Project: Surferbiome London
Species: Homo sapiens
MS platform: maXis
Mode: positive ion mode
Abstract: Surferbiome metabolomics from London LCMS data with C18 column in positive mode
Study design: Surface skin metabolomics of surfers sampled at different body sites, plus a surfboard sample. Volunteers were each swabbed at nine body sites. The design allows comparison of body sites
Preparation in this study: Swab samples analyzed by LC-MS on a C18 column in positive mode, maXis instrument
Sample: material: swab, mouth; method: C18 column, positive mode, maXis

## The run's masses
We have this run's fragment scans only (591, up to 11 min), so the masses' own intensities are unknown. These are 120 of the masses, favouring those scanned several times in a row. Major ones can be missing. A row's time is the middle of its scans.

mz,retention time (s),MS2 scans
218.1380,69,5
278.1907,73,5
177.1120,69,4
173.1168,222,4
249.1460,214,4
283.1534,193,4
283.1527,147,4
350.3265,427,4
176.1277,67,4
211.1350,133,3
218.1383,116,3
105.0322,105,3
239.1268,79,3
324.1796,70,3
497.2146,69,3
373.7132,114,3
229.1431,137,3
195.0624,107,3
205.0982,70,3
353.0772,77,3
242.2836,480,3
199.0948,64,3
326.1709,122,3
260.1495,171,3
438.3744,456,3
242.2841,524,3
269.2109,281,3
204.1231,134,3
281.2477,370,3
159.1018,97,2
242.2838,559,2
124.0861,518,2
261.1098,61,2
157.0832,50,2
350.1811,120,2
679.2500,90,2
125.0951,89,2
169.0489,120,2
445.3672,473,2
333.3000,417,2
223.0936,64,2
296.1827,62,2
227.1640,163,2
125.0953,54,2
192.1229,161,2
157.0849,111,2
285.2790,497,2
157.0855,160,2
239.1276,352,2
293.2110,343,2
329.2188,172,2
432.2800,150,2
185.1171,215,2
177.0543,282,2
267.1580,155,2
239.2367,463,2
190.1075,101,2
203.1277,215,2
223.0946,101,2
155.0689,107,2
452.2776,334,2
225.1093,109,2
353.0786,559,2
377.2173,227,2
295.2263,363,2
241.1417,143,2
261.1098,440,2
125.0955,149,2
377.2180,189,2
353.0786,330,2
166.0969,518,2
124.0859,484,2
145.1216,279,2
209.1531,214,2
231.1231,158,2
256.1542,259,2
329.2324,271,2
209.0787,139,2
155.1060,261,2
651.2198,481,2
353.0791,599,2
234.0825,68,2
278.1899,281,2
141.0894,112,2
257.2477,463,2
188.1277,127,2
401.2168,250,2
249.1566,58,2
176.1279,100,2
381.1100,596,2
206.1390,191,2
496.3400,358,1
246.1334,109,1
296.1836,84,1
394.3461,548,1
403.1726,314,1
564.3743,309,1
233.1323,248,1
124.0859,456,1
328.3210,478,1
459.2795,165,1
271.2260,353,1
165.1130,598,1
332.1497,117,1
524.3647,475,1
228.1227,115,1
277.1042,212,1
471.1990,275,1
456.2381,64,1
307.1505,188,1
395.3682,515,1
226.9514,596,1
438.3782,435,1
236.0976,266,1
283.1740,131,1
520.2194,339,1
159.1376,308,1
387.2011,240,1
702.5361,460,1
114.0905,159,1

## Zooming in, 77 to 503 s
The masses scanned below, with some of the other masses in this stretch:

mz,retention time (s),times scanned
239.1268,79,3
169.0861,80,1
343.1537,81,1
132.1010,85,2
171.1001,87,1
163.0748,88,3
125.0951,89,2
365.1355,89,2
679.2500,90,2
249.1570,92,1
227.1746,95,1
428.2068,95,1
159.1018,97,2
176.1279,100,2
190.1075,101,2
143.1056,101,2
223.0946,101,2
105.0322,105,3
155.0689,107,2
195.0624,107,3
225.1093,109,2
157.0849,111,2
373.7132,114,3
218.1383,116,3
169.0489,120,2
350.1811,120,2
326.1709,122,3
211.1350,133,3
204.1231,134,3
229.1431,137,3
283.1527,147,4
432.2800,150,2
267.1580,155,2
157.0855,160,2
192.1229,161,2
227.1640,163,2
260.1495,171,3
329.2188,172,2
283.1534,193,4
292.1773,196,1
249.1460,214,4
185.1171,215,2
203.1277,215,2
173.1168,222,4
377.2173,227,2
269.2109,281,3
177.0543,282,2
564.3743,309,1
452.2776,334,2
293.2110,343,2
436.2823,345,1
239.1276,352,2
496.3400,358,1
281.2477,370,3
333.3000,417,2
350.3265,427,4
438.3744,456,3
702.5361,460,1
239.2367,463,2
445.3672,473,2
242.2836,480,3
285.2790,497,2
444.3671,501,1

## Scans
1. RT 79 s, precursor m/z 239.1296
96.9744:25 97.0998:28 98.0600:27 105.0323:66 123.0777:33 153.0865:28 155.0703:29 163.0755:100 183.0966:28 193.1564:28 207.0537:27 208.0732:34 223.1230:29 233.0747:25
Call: Ion formula probably C13H19O4+. A better scan would help confirm this. Some main peaks are unassigned, so the spectrum may be mixed.

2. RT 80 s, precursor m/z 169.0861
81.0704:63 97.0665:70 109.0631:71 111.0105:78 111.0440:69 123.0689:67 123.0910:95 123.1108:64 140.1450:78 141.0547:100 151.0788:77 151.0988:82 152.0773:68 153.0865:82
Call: Likely formula C9H12O3 ([M+H]+, ion C9H13O3+). Some main peaks are unassigned, so the spectrum may be mixed.

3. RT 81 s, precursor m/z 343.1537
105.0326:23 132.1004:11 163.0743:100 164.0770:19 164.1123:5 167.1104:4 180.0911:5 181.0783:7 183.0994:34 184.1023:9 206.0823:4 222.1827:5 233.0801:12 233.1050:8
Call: Likely Di(propylene glycol) dibenzoate, CC(COCC(C)OC(=O)c1ccccc1)OC(=O)c1ccccc1 or a close isomer (C20H22O5, [M+H]+). (p = 0.75).
Peaks:
m/z 233.0801 C13H13O4+
m/z 163.0743 C10H11O2+
m/z 105.0326 C7H5O+
Chance of each structure for C20H22O5 [M+H]+:
43% Di(propylene glycol) dibenzoate, CC(COCC(C)OC(=O)c1ccccc1)OC(=O)c1ccccc1
6% 2-(2-benzoyloxypropoxy)propyl benzoate, CC(COC(=O)c1ccccc1)OCC(C)OC(=O)c1ccccc1
5% 3-(3-benzoyloxypropoxy)propyl benzoate, O=C(OCCCOCCCOC(=O)c1ccccc1)c1ccccc1
46% something else

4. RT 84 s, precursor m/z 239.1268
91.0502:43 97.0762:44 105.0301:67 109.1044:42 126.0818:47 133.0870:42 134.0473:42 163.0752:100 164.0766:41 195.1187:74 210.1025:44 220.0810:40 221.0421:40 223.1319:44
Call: By mass alone: 97.0762 C5H9N2+. No formula scored well. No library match.

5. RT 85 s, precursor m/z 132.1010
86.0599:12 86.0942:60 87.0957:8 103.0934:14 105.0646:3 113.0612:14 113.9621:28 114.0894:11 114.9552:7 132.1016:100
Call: Neutral losses: H2O to 114.0894, CH2O2 to 86.0942. By mass alone: 86.0599 C4H8NO+. No formula scored well. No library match.

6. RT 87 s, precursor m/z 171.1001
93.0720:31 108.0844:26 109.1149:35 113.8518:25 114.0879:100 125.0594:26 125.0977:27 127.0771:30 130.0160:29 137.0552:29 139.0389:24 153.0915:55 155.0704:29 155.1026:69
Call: By mass alone: 155.0704 C8H11O3+, 125.0594 C7H9O2+. No formula scored well. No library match.

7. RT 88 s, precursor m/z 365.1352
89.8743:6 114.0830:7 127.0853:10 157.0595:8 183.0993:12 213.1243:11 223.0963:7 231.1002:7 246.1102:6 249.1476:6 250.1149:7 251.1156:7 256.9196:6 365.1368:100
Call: Ion formula probably C20H22NaO5+. This ion alone may not settle the call.

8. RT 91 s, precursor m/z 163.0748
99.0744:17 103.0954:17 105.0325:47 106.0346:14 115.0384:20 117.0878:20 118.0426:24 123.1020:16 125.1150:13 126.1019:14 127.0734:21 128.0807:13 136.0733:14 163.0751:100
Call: Ion formula C10H11O2+; adduct and structure open. A better scan would help confirm this. Some main peaks are unassigned, so the spectrum may be mixed.

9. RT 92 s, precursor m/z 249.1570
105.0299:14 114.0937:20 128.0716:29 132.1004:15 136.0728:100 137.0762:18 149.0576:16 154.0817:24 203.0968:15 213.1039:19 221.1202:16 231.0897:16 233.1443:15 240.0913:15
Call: Ion formula probably C12H22N2NaO2+. This ion alone may not settle the call. Some main peaks are unassigned, so the spectrum may be mixed.

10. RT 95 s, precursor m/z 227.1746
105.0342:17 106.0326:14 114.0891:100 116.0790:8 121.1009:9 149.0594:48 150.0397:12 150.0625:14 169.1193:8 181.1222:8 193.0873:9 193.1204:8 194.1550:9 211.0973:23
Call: Ion formula probably C12H23N2O2+. A better scan would help confirm this. Some main peaks are unassigned, so the spectrum may be mixed.

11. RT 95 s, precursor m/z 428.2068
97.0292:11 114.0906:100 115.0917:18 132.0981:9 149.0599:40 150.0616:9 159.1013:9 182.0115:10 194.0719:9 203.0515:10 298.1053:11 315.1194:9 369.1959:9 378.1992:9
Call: Ion formula probably C24H30NO6+. (p = 0.59).
Peaks:
m/z 315.1194 C18H19O5+
m/z 298.1053 C17H16NO4+
m/z 159.1013 C8H15O3+
m/z 149.0599 C9H9O2+
m/z 114.0906 C6H12NO+

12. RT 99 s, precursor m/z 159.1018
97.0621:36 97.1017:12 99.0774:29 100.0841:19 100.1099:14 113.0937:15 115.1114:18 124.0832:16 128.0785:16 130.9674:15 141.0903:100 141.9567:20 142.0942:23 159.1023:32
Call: Ion formula C8H15O3+; adduct and structure open. Some main peaks are unassigned, so the spectrum may be mixed.

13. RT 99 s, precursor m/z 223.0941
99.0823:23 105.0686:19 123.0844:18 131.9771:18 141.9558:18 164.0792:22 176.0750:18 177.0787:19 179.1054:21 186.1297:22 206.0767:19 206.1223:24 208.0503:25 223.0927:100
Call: Ion formula probably C10H16NaO4+. A better scan would help confirm this.

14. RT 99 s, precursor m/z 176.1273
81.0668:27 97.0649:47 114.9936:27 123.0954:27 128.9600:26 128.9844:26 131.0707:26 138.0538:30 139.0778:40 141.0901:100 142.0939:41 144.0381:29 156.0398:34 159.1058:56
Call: Ion formula C8H18NO3+; adduct and structure open. A better scan would help confirm this. Some main peaks are unassigned, so the spectrum may be mixed.

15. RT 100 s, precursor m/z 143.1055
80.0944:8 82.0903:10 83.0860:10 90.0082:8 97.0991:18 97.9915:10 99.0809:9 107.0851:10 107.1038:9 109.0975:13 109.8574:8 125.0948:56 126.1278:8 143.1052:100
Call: Neutral losses: H2O to 125.0948, CH2O2 to 97.0991. By mass alone: 99.0809 C6H11O+, 83.0860 C6H11+. No formula scored well. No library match.

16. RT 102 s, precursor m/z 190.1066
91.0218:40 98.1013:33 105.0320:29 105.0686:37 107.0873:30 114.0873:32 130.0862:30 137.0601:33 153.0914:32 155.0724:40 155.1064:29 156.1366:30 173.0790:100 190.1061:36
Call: Ion formula C8H16NO4+; adduct and structure open. A better scan would help confirm this.

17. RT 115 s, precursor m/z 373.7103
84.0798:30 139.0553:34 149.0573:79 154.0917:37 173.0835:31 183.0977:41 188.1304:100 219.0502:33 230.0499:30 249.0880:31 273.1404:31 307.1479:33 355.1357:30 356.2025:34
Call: By mass alone: 84.0798 C5H10N+. Possible markers: 84.0798 (lysine or pipecolate immonium). No formula scored well. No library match.

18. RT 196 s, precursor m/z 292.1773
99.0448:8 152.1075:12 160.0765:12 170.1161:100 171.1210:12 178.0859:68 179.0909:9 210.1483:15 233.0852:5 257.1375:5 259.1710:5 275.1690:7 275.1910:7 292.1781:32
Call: Candidate ion formulas, none certain: C13H26NO6+, score 0.10. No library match.

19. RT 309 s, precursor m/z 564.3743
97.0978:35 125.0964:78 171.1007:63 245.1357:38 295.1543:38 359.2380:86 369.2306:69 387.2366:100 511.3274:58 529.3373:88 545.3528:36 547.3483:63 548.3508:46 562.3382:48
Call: By mass alone: 125.0964 C8H13O+. No formula scored well. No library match.

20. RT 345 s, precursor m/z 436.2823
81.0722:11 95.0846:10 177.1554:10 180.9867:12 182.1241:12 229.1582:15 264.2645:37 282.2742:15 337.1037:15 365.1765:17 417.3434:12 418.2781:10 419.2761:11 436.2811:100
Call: By mass alone: 95.0846 C7H11+. No formula scored well. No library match.

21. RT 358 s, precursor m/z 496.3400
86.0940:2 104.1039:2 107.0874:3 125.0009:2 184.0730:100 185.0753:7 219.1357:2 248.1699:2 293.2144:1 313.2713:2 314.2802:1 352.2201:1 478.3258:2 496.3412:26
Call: Ion formula C24H51NO7P+; adduct and structure open. A better scan would help confirm this. (p = 0.97).
Peaks:
m/z 496.3412 C24H51NO7P+ precursor
m/z 184.0730 C5H15NO4P+

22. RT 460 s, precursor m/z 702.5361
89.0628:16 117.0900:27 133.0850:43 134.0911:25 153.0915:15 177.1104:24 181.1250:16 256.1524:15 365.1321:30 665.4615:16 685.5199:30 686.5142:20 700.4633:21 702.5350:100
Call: Ion formula probably C35H76NO12+. The call may need more than this one scan.

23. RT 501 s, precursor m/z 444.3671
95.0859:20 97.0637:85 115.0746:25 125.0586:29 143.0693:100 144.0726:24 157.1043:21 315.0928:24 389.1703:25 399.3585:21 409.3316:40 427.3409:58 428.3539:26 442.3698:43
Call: Candidate ion formulas, none certain: C25H50NO5+, score 0.58. Under C25H50NO5+: fragment formulas: 427.3409 C25H47O5+, 409.3316 C25H45O4+, 143.0693 C7H11O3+, 125.0586 C7H9O2+, 115.0746 C6H11O2+, 97.0637 C6H9O+, 95.0859 C7H11+. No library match.

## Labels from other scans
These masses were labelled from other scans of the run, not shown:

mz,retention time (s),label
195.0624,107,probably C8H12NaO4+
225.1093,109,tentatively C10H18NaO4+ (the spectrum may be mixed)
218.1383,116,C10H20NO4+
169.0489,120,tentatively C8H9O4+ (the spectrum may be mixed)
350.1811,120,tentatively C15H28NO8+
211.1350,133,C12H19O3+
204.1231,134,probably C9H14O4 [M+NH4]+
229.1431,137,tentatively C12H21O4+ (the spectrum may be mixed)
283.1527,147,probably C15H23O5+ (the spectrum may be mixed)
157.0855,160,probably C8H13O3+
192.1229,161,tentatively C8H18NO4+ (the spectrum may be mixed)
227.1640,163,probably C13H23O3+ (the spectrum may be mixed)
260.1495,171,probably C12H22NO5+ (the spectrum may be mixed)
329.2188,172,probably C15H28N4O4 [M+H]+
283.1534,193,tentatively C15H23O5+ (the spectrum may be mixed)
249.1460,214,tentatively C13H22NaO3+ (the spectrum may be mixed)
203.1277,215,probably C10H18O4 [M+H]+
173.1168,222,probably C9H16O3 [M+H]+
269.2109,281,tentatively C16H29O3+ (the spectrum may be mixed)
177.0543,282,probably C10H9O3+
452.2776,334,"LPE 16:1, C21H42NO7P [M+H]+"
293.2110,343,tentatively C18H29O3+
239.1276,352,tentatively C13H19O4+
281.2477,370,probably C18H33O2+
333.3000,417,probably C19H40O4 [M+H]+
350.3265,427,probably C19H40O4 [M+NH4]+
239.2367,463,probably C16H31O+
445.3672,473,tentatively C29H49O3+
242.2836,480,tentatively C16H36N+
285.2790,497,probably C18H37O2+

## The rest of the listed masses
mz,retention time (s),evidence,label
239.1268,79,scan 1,tentatively C13H19O4+ (the spectrum may be mixed)
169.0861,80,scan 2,probably C9H12O3 [M+H]+ (the spectrum may be mixed)
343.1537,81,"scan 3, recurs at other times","likely Di(propylene glycol) dibenzoate or an isomer, C20H22O5 [M+H]+, usually a lab contaminant (perhaps background, or a peak's tail)"
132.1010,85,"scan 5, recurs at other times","unassigned (perhaps background, or a peak's tail)"
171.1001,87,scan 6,unassigned
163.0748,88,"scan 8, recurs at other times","probably C10H11O2+ (the spectrum may be mixed) (perhaps background, or a peak's tail)"
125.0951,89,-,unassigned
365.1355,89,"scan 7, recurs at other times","tentatively C20H22NaO5+ (perhaps background, or a peak's tail)"
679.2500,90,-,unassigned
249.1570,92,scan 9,tentatively C12H22N2NaO2+ (the spectrum may be mixed)
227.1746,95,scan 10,tentatively C12H23N2O2+ (the spectrum may be mixed)
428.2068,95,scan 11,tentatively C24H30NO6+
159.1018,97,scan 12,probably C8H15O3+ (the spectrum may be mixed)
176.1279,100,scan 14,probably C8H18NO3+ (the spectrum may be mixed)
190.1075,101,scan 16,probably C8H16NO4+
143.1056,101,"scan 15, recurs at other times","unassigned (perhaps background, or a peak's tail)"
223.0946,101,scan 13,tentatively C10H16NaO4+
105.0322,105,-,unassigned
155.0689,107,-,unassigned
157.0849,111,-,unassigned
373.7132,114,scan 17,unassigned
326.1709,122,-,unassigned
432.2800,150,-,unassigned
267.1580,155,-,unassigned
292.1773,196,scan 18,unassigned
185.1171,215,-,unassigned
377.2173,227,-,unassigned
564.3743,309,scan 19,unassigned
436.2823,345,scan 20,unassigned
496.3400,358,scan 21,probably C24H51NO7P+
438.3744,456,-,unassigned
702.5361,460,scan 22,tentatively C35H76NO12+
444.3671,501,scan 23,unassigned